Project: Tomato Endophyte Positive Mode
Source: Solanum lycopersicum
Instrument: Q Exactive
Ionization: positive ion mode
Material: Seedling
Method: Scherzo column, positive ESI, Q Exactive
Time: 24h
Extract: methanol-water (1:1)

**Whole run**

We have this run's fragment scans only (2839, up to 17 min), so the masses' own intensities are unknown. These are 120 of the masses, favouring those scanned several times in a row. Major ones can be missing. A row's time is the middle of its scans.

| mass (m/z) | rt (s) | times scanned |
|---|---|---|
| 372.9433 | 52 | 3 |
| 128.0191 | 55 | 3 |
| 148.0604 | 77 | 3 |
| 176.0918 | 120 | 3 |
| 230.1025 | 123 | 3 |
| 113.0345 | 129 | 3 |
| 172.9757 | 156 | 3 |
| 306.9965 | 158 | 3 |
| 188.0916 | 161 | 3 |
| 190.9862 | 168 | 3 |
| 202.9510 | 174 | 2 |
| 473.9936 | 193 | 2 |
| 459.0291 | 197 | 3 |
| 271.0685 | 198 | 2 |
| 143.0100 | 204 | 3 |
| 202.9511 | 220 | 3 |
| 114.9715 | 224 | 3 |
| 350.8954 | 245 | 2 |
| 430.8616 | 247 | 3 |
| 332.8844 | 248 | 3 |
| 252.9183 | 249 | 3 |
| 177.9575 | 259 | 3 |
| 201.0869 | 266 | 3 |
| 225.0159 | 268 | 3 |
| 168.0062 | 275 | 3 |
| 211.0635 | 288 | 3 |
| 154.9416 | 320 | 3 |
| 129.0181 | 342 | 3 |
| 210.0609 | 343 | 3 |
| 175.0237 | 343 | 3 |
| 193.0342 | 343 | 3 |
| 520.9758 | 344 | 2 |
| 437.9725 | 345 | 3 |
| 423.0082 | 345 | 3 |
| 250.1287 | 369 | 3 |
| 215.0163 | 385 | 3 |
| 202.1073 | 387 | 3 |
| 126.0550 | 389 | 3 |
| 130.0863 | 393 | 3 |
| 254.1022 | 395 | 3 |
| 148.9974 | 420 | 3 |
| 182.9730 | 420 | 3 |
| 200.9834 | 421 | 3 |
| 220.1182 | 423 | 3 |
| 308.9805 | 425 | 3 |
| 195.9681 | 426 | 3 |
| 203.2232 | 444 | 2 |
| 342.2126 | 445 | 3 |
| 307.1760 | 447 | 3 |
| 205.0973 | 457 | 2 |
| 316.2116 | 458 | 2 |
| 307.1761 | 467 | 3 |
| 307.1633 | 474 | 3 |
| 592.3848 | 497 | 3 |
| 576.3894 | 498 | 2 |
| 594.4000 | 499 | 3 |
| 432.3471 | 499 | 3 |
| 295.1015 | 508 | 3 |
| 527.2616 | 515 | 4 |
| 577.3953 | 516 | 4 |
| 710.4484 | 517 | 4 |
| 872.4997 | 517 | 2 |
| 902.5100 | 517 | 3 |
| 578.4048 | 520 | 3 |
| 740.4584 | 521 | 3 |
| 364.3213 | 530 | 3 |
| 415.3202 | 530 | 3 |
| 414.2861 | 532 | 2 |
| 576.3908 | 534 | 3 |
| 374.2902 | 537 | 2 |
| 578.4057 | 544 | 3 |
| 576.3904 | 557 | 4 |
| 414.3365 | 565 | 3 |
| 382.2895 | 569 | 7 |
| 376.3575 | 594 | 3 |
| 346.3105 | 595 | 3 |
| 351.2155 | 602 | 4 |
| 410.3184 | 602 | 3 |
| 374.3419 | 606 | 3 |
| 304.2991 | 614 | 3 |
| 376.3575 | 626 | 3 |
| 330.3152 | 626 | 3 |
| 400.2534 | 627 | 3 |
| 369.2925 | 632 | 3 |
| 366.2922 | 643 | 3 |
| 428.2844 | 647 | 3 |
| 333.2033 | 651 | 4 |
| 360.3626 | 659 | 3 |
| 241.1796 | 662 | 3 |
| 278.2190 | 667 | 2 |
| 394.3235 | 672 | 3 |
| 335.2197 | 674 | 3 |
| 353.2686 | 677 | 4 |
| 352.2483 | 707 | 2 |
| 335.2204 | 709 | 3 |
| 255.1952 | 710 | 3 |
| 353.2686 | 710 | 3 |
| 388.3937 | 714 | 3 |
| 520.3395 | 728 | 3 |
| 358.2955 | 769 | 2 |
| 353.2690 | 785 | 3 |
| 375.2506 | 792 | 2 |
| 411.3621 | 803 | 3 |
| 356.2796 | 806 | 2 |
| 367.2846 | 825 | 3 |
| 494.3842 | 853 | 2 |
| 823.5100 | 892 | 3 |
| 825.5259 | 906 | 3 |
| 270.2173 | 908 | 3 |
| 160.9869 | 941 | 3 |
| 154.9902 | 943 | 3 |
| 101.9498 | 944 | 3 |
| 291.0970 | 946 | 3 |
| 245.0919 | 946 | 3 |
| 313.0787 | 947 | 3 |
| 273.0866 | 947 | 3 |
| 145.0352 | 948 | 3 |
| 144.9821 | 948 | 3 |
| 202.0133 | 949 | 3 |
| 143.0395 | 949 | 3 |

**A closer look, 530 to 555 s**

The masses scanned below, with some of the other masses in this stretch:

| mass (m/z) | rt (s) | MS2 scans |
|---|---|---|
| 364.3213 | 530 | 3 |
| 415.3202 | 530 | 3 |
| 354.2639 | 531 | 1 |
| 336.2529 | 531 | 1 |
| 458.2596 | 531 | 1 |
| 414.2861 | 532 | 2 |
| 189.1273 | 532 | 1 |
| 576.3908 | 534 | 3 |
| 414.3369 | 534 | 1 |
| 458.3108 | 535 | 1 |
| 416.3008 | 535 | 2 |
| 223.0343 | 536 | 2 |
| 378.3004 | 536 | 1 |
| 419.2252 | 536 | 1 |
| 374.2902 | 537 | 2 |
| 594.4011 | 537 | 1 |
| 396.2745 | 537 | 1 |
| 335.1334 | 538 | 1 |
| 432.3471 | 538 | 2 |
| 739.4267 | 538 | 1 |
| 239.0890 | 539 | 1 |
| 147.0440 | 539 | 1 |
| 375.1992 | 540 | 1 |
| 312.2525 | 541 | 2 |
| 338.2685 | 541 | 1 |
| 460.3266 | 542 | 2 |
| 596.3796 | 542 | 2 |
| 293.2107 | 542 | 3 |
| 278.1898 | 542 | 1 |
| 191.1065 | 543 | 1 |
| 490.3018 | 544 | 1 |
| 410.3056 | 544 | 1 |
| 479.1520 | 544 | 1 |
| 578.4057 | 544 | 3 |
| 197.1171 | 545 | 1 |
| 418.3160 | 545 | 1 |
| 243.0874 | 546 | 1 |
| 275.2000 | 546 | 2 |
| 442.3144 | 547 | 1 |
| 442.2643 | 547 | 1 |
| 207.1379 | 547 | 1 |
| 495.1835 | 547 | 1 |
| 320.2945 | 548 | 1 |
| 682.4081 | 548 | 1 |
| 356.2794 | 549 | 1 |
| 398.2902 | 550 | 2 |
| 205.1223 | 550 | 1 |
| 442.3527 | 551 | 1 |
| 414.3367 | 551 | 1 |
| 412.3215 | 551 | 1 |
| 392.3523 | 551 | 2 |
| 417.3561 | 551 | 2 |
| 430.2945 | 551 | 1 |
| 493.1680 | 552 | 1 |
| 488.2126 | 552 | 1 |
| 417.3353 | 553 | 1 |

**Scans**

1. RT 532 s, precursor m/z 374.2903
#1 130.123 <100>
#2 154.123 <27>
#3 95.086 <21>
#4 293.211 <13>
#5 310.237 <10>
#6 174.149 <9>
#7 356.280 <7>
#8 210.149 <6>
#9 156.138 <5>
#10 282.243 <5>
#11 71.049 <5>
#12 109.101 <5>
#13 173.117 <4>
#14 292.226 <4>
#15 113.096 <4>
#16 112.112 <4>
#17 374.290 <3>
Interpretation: C20H40NO5+; most likely C20H39NO5 as [M+H]+. No structure assigned.
Fragment ions: 71.049: C4H7O+; 95.086: C7H11+; 109.101: C8H13+; 130.123: C7H16NO+; 154.123: C9H16NO+; 156.138: C9H18NO+; 173.117: C9H17O3+; 174.149: C9H20NO2+; 282.243: C17H32NO2+ (C3H8O3 lost); 292.226: C18H30NO2+; 293.211: C18H29O3+; 310.237: C18H32NO3+; 356.280: C20H38NO4+ (H2O lost); 374.290: C20H40NO5+ precursor

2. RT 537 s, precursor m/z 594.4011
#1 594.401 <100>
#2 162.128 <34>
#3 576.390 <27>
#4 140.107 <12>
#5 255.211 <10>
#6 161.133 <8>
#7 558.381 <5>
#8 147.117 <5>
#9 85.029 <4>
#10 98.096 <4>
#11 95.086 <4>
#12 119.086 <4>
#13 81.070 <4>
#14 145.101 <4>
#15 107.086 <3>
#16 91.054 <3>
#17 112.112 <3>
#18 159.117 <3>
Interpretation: C33H56NO8+; most likely C33H55NO8 as [M+H]+. No structure assigned. Class: Steroids and steroid derivatives.
Fragment ions: 81.070: C6H9+; 85.029: C4H5O2+; 91.054: C7H7+; 95.086: C7H11+; 98.096: C6H12N+; 107.086: C8H11+; 112.112: C7H14N+; 119.086: C9H11+; 140.107: C8H14NO+; 145.101: C11H13+; 147.117: C11H15+; 159.117: C12H15+; 161.133: C12H17+; 162.128: C11H16N+; 255.211: C19H27+; 558.381: C33H52NO6+ (2 H2O lost); 576.390: C33H54NO7+ (H2O lost); 594.401: C33H56NO8+ precursor

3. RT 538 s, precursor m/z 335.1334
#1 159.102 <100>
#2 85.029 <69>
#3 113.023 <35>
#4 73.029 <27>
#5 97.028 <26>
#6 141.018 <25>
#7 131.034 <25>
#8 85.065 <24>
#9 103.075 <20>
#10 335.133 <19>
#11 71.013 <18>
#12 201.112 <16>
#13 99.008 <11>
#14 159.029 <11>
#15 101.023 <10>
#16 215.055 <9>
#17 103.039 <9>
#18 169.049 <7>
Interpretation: The ion is C14H23O9+.
Fragment ions: 71.013: C3H3O2+; 73.029: C3H5O2+; 85.029: C4H5O2+; 85.065: C5H9O+; 97.028: C5H5O2+; 99.008: C4H3O3+; 101.023: C4H5O3+; 103.039: C4H7O3+; 103.075: C5H11O2+; 113.023: C5H5O3+; 131.034: C5H7O4+; 141.018: C6H5O4+; 159.029: C6H7O5+; 159.102: C8H15O3+; 169.049: C8H9O4+; 201.112: C10H17O4+; 215.055: C9H11O6+; 335.133: C14H23O9+ precursor

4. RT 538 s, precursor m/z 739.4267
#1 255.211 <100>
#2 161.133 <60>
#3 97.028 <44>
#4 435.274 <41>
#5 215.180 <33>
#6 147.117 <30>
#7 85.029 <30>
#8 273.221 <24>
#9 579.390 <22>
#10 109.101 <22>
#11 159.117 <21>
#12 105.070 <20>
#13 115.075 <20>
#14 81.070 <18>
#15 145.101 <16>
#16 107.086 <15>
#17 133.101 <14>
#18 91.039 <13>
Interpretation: The ion is C39H63O13+. Class: Steroids and steroid derivatives.
Fragment ions: 81.070: C6H9+; 85.029: C4H5O2+; 91.039: C3H7O3+; 97.028: C5H5O2+; 105.070: C8H9+; 107.086: C8H11+; 109.101: C8H13+; 115.075: C6H11O2+; 133.101: C10H13+; 145.101: C11H13+; 147.117: C11H15+; 159.117: C12H15+; 161.133: C12H17+; 215.180: C16H23+; 255.211: C19H27+; 273.221: C19H29O+; 435.274: C25H39O6+; 579.390: C33H55O8+

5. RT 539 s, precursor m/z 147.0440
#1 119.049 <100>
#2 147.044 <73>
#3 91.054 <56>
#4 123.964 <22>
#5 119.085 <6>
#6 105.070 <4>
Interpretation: The ion is C9H7O2+.
Fragment ions: 91.054: C7H7+ (C2O2 lost); 119.049: C8H7O+ (CO lost); 147.044: C9H7O2+ precursor

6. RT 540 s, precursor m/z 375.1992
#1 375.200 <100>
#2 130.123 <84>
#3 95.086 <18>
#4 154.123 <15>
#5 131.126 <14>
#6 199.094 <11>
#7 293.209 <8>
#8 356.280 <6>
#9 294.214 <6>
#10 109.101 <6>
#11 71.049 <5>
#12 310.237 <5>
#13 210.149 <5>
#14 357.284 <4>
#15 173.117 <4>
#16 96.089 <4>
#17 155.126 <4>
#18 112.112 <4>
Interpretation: Ion formula probably C21H28NO5+. What was isolated is the M+1 isotope of that ion.

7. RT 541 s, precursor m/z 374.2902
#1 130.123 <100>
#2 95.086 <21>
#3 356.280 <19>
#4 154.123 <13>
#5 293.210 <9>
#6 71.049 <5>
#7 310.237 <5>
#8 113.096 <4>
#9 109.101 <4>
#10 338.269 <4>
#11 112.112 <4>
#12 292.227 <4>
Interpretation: C20H40NO5+; most likely C20H39NO5 as [M+H]+. No structure assigned.
Fragment ions: 71.049: C4H7O+; 95.086: C7H11+; 109.101: C8H13+; 113.096: C7H13O+; 130.123: C7H16NO+; 154.123: C9H16NO+; 293.210: C18H29O3+; 310.237: C18H32NO3+; 356.280: C20H38NO4+ (H2O lost)

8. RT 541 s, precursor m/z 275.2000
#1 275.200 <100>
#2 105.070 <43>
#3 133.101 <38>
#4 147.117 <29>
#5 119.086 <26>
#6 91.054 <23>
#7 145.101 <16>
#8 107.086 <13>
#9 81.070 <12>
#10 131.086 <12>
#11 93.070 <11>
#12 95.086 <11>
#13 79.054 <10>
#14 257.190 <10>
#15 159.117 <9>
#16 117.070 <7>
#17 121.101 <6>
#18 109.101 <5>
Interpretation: The ion is C18H27O2+. Class: Fatty Acyls.
Fragment ions: 79.054: C6H7+; 81.070: C6H9+; 91.054: C7H7+; 93.070: C7H9+; 95.086: C7H11+; 105.070: C8H9+; 107.086: C8H11+; 109.101: C8H13+; 117.070: C9H9+; 119.086: C9H11+; 121.101: C9H13+; 131.086: C10H11+; 133.101: C10H13+; 145.101: C11H13+; 147.117: C11H15+; 159.117: C12H15+; 257.190: C18H25O+ (H2O lost); 275.200: C18H27O2+ precursor

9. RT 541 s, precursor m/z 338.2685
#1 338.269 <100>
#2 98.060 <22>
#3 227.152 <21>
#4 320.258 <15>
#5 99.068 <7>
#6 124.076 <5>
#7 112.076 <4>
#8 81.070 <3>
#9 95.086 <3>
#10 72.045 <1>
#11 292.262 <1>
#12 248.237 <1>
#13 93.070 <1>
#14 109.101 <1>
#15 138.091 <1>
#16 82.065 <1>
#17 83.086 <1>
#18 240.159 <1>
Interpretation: The ion is C20H36NO3+.
Fragment ions: 72.045: C3H6NO+; 81.070: C6H9+; 82.065: C5H8N+; 83.086: C6H11+; 93.070: C7H9+; 95.086: C7H11+; 98.060: C5H8NO+; 109.101: C8H13+; 112.076: C6H10NO+; 124.076: C7H10NO+; 138.091: C8H12NO+; 240.159: C13H22NO3+ (C7H14 lost); 248.237: C17H30N+ (C3H6O3 lost); 320.258: C20H34NO2+ (H2O lost); 338.269: C20H36NO3+ precursor

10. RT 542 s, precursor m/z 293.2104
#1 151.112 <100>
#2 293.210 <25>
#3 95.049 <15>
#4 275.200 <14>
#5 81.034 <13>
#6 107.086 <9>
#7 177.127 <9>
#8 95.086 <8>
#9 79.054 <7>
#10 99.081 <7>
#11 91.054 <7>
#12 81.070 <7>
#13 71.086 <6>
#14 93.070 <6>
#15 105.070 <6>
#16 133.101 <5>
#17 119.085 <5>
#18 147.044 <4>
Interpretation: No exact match. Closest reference: FA 18:3;O ([M+H]+ 295.2268), shifted by -2.0157 (-H2). That gives C18H28O3 ([M+H]+). The scaffold is a hypothesis.
Fragment ions: 71.086: C5H11+; 79.054: C6H7+; 81.034: C5H5O+; 81.070: C6H9+; 91.054: C7H7+; 93.070: C7H9+; 95.049: C6H7O+; 95.086: C7H11+; 99.081: C6H11O+; 105.070: C8H9+; 107.086: C8H11+; 119.085: C9H11+; 133.101: C10H13+; 151.112: C10H15O+; 177.127: C12H17O+; 275.200: C18H27O2+ (H2O lost); 293.210: C18H29O3+ precursor

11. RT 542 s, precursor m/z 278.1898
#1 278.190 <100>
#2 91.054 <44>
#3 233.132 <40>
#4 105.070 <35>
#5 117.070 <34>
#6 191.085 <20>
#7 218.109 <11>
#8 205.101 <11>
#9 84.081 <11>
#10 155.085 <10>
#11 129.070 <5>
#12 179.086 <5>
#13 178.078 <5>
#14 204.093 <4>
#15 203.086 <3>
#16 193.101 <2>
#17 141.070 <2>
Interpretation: Amitriptyline, C20H23N, [M+H]+, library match (level 2). SMILES CN(C)CCC=C1c2ccccc2CCc2ccccc21. Belongs to Dibenzocycloheptenes.
Fragment ions: 84.081: C5H10N+; 91.054: C7H7+ benzyl/tropylium; 105.070: C8H9+; 117.070: C9H9+; 129.070: C10H9+; 141.070: C11H9+; 155.085: C12H11+; 178.078: C14H10+•; 179.086: C14H11+ (C6H13N lost); 191.085: C15H11+ (C5H13N lost); 193.101: C15H13+ (C5H11N lost); 205.101: C16H13+ (C4H11N lost); 218.109: C17H14+•; 233.132: C18H17+ (C2H7N lost); 278.190: C20H24N+ precursor

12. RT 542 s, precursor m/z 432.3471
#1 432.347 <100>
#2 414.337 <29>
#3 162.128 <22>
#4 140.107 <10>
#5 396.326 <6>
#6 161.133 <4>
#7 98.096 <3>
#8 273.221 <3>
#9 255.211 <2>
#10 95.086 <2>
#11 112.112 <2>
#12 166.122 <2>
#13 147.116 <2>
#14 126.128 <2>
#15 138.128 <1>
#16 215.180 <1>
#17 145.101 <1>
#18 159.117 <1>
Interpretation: C27H46NO3+; most likely C27H45NO3 as [M+H]+. No structure assigned. Class: Steroids and steroid derivatives.
Fragment ions: 95.086: C7H11+; 98.096: C6H12N+; 112.112: C7H14N+; 126.128: C8H16N+; 138.128: C9H16N+; 140.107: C8H14NO+; 145.101: C11H13+; 147.116: C11H15+; 159.117: C12H15+; 161.133: C12H17+; 162.128: C11H16N+; 166.122: C10H16NO+; 215.180: C16H23+; 255.211: C19H27+; 273.221: C19H29O+; 396.326: C27H42NO+ (2 H2O lost); 414.337: C27H44NO2+ (H2O lost); 432.347: C27H46NO3+ precursor

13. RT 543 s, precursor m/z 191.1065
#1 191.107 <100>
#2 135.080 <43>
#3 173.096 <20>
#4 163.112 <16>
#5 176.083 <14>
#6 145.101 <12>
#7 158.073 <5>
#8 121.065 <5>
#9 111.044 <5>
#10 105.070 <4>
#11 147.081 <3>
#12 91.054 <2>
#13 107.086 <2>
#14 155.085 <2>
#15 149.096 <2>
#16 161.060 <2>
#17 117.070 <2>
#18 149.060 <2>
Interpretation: C12H15O2+; most likely C12H14O2 as [M+H]+. No structure assigned.
Fragment ions: 91.054: C7H7+; 105.070: C8H9+ (C4H6O2 lost); 107.086: C8H11+ (C4H4O2 lost); 111.044: C6H7O2+ (C6H8 lost); 117.070: C9H9+ (C3H6O2 lost); 121.065: C8H9O+ (C4H6O lost); 135.080: C9H11O+ (C3H4O lost); 145.101: C11H13+ (CH2O2 lost); 147.081: C10H11O+ (C2H4O lost); 149.060: C9H9O2+ (C3H6 lost); 149.096: C10H13O+ (C2H2O lost); 155.085: C12H11+ (2 H2O lost); 158.073: C11H10O+•; 161.060: C10H9O2+ (C2H6 lost); 163.112: C11H15O+ (CO lost); 173.096: C12H13O+ (H2O lost); 176.083: C11H12O2+•; 191.107: C12H15O2+ precursor

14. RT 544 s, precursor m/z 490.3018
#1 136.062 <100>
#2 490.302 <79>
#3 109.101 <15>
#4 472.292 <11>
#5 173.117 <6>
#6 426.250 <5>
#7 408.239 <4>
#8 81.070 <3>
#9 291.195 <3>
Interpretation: C25H40N5O5+; most likely C25H39N5O5 as [M+H]+. No structure assigned.
Fragment ions: 109.101: C8H13+; 136.062: C5H6N5+; 173.117: C9H17O3+; 408.239: C23H30N5O2+; 426.250: C23H32N5O3+; 472.292: C25H38N5O4+ (H2O lost); 490.302: C25H40N5O5+ precursor

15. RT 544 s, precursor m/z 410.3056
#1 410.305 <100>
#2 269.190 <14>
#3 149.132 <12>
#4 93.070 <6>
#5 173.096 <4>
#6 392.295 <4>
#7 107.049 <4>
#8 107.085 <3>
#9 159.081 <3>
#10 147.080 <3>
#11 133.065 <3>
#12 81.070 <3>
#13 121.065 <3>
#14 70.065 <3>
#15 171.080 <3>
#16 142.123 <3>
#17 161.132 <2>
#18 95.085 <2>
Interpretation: Ion formula probably C27H40NO2+. This ion alone may not settle the call.
Fragment ions: 70.065: C4H8N+; 81.070: C6H9+; 93.070: C7H9+; 95.085: C7H11+; 107.049: C7H7O+; 107.085: C8H11+; 121.065: C8H9O+; 133.065: C9H9O+; 142.123: C8H16NO+; 147.080: C10H11O+; 149.132: C11H17+; 159.081: C11H11O+; 161.132: C12H17+; 171.080: C12H11O+; 173.096: C12H13O+; 269.190: C19H25O+; 392.295: C27H38NO+ (H2O lost); 410.305: C27H40NO2+ precursor

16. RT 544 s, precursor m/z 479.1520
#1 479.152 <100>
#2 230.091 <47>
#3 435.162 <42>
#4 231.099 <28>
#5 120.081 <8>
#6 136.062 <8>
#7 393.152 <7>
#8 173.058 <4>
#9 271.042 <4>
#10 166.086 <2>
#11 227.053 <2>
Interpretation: Tentative formulas, best first: C19H23N6O9+ 0.11. Mass differences fit CO2 to 435.162, C3H2O3 to 393.152. Low-mass fragments fit 136.062 C5H6N5+, 120.081 C8H10N+.

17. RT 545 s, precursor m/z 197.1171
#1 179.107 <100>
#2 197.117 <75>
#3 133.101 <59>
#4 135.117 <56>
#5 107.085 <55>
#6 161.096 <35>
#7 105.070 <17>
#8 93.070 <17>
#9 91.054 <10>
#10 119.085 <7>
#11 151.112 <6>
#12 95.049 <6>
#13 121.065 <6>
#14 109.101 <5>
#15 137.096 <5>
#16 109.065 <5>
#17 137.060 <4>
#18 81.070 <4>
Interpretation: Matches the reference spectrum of Loliolide. Formula C11H16O3, ion [M+H]+, structure CC1(C)CC(O)CC2(C)OC(=O)C=C12. Belongs to Organoheterocyclic compounds > Benzofurans.
Fragment ions: 81.070: C6H9+; 91.054: C7H7+; 93.070: C7H9+; 95.049: C6H7O+; 105.070: C8H9+ (C3H8O3 lost); 107.085: C8H11+ (C3H6O3 lost); 109.065: C7H9O+ (C4H8O2 lost); 109.101: C8H13+ (C3H4O3 lost); 119.085: C9H11+ (C2H6O3 lost); 121.065: C8H9O+ (C3H8O2 lost); 133.101: C10H13+ (CH2O2 + H2O lost); 135.117: C10H15+ (CH2O3 lost); 137.060: C8H9O2+ (C3H8O lost); 137.096: C9H13O+ (C2H4O2 lost); 151.112: C10H15O+ (CH2O2 lost); 161.096: C11H13O+ (2 H2O lost); 179.107: C11H15O2+ (H2O lost); 197.117: C11H17O3+ precursor

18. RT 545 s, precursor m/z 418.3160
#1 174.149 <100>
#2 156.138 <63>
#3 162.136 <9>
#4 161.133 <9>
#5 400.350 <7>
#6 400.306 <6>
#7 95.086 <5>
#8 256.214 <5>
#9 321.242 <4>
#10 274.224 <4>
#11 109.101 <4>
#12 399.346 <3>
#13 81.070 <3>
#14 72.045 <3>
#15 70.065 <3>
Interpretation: Tentative formulas, best first: C22H44NO6+ 0.89. If right, neutral C22H43NO6, [M+H]+. Assuming C22H44NO6+: assigned product ions: 400.306 C22H42NO5+, 321.242 C20H33O3+, 174.149 C9H20NO2+, 161.133 C12H17+, 156.138 C9H18NO+, 95.086 C7H11+.

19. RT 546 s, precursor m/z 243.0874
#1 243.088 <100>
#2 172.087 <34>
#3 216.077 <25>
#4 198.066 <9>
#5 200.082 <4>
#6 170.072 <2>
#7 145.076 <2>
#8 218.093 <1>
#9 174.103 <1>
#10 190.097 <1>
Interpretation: C12H10N4O2, seen as [M+H]+. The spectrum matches lumichrome, Cc1cc2nc3nc(O)nc(O)c3nc2cc1C (MSI level 2). A positional isomer or stereoisomer could give the same spectrum.
Fragment ions: 145.076: C9H9N2+ (C3H2N2O2 lost); 170.072: C10H8N3+ (C2H3NO2 lost); 172.087: C10H10N3+ (C2HNO2 lost); 198.066: C11H8N3O+ (CH3NO lost); 200.082: C11H10N3O+ (HNCO lost); 216.077: C11H10N3O2+ (HCN lost); 243.088: C12H11N4O2+ precursor

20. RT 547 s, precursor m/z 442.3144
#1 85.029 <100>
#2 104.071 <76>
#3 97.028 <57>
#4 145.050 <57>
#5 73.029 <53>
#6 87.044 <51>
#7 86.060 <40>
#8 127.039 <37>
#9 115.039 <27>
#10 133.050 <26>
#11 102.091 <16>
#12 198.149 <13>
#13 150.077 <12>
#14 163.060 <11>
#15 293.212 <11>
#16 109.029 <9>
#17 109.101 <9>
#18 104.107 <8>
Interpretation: Ion formula probably C24H44NO6+. This scan alone may not settle the call.
Fragment ions: 73.029: C3H5O2+; 85.029: C4H5O2+; 86.060: C4H8NO+; 87.044: C4H7O2+; 97.028: C5H5O2+; 102.091: C5H12NO+; 104.071: C4H10NO2+; 104.107: C5H14NO+; 109.029: C6H5O2+; 109.101: C8H13+; 115.039: C5H7O3+; 127.039: C6H7O3+; 133.050: C5H9O4+; 145.050: C6H9O4+; 163.060: C6H11O5+; 198.149: C11H20NO2+; 293.212: C18H29O3+

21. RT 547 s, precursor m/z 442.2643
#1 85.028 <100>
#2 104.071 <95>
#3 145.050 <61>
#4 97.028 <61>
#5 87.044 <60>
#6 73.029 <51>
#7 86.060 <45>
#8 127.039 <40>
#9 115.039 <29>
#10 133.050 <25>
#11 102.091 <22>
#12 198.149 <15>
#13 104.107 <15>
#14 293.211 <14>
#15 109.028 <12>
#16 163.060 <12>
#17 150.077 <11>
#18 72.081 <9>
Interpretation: The ion is C19H40NO10+. Class: Fatty Acyls.
Fragment ions: 73.029: C3H5O2+; 85.028: C4H5O2+; 87.044: C4H7O2+; 97.028: C5H5O2+; 109.028: C6H5O2+; 115.039: C5H7O3+; 127.039: C6H7O3+; 133.050: C5H9O4+; 145.050: C6H9O4+; 163.060: C6H11O5+; 198.149: C11H20NO2+; 293.211: C18H29O3+

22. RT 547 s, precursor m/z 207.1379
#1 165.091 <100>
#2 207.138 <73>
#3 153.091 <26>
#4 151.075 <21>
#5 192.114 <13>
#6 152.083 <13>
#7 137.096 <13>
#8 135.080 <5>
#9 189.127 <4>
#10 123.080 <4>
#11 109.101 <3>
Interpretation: The ion is C13H19O2+.
Fragment ions: 135.080: C9H11O+ (C4H8O lost); 137.096: C9H13O+ (C4H6O lost); 151.075: C9H11O2+ (C4H8 lost); 152.083: C9H12O2+•; 153.091: C9H13O2+ (C4H6 lost); 165.091: C10H13O2+ (C3H6 lost); 192.114: C12H16O2+•; 207.138: C13H19O2+ precursor

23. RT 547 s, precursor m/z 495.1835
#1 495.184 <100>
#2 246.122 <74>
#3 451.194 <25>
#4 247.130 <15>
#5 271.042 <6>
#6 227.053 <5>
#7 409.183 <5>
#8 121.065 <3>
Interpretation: C22H32NaO11+; most likely C22H32O11 as [M+Na]+. No structure assigned.
Fragment ions: 121.065: C8H9O+; 227.053: C8H12NaO6+; 246.122: C13H19NaO3+•; 247.130: C13H20NaO3+; 271.042: C9H12NaO8+; 409.183: C19H30NaO8+ (C3H2O3 lost); 451.194: C21H32NaO9+ (CO2 lost); 495.184: C22H32NaO11+ precursor

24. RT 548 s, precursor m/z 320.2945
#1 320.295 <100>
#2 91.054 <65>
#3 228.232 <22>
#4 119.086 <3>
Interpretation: C21H38NO+; most likely C21H38NO as [M]+. No structure assigned. Class: Benzene and substituted derivatives.
Possible structures for C21H38NO [M]+ (probability): benzyl-(12-hydroxydodecyl)-dimethylazanium, C[N+](C)(CCCCCCCCCCCCO)Cc1ccccc1, p=0.48; benzyl-(2-hydroxydodecyl)-dimethylazanium, CCCCCCCCCCC(O)C[N+](C)(C)Cc1ccccc1, p=0.12; benzyl-(11-hydroxydodecyl)-dimethylazanium, CC(O)CCCCCCCCCC[N+](C)(C)Cc1ccccc1, p=0.10; none of these, p=0.30
Fragment ions: 91.054: C7H7+; 119.086: C9H11+; 228.232: C14H30NO+ (C7H8 lost); 320.295: C21H38NO+ precursor

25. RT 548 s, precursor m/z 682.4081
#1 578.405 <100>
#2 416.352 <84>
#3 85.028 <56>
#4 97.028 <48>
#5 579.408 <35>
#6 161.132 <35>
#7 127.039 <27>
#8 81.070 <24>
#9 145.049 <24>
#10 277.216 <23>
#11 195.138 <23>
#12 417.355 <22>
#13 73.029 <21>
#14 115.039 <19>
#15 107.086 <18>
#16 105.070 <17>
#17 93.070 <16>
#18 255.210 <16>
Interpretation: Low-mass fragments fit 161.132 C12H17+, 127.039 C6H7O3+, 115.039 C5H7O3+, 107.086 C8H11+, 105.070 C8H9+, 97.028 C5H5O2+, 93.070 C7H9+, 85.028 C4H5O2+, 81.070 C6H9+, 73.029 C3H5O2+.

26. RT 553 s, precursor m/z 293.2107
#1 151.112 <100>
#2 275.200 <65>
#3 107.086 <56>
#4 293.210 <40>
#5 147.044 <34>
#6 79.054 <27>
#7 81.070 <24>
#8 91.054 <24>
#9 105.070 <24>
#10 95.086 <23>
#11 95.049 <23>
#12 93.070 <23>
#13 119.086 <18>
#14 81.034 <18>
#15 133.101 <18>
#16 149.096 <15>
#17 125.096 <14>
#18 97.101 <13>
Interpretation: The ion is C18H29O3+.
Fragment ions: 79.054: C6H7+; 81.034: C5H5O+; 81.070: C6H9+; 91.054: C7H7+; 93.070: C7H9+; 95.049: C6H7O+; 95.086: C7H11+; 97.101: C7H13+; 105.070: C8H9+; 107.086: C8H11+; 119.086: C9H11+; 125.096: C8H13O+; 133.101: C10H13+; 147.044: C9H7O2+; 149.096: C10H13O+; 151.112: C10H15O+; 275.200: C18H27O2+ (H2O lost); 293.210: C18H29O3+ precursor

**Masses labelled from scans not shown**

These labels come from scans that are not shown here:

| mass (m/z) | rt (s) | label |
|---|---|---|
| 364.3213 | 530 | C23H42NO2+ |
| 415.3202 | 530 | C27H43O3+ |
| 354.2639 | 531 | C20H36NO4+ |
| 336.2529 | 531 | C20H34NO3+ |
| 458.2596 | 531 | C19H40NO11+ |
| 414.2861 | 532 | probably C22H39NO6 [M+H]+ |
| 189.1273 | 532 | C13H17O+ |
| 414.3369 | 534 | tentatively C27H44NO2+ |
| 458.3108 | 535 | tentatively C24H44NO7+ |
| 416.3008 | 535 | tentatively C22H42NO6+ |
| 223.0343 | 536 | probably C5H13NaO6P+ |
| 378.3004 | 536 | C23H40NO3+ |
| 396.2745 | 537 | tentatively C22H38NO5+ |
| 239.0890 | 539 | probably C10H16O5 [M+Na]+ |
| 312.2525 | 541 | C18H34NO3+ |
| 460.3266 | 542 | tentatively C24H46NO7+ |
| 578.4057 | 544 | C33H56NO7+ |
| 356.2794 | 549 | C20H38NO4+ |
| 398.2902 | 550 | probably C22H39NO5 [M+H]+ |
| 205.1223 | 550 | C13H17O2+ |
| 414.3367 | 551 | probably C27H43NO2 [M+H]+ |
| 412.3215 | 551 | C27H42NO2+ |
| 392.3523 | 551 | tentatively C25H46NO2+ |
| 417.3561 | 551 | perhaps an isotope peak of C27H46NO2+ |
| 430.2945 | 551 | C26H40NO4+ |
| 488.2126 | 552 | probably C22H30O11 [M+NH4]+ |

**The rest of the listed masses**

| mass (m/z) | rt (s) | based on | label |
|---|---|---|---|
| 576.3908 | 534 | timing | probably [M+H-H2O]+ of the molecule that gives 594.4011 (C33H55NO8) |
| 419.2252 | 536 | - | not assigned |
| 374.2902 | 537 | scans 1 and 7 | probably C20H39NO5 [M+H]+ |
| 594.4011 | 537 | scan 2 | probably C33H55NO8 [M+H]+ |
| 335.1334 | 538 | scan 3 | C14H23O9+ |
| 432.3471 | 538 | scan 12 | probably C27H45NO3 [M+H]+ |
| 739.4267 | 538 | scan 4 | C39H63O13+ |
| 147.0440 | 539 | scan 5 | C9H7O2+ |
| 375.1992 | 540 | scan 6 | perhaps an isotope peak of C21H28NO5+ |
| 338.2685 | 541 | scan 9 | C20H36NO3+ |
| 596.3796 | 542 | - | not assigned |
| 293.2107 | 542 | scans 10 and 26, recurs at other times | probably C18H28O3 [M+H]+ (perhaps background, or a peak's tail) |
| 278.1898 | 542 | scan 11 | putatively Amitriptyline, C20H23N [M+H]+ |
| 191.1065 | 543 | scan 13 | probably C12H14O2 [M+H]+ |
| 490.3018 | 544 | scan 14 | probably C25H39N5O5 [M+H]+ |
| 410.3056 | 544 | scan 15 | tentatively C27H40NO2+ |
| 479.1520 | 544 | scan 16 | not assigned |
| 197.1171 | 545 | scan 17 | putatively Loliolide, C11H16O3 [M+H]+ |
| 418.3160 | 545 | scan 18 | not assigned |
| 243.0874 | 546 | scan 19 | putatively lumichrome, C12H10N4O2 [M+H]+ |
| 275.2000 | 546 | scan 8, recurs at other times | C18H27O2+ (perhaps background, or a peak's tail) |
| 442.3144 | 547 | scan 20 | tentatively C24H44NO6+ |
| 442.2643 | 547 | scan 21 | C19H40NO10+ |
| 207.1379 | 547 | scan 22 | C13H19O2+ |
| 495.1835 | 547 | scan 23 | probably C22H32O11 [M+Na]+ |
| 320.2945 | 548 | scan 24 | probably C21H38NO [M]+ |
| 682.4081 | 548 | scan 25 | not assigned |
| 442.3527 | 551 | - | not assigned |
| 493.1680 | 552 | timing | probably [M+Na]+ of the molecule that gives 488.2126 (C22H30O11) |
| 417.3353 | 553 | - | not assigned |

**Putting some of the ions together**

- At 537 s, 2 masses probably come from one molecule, C33H55NO8: 594.4011 [M+H]+ and 576.3908 [M+H-H2O]+.
- At 552 s, 2 masses probably come from one molecule, C22H30O11: 488.2126 [M+NH4]+ and 493.1680 [M+Na]+.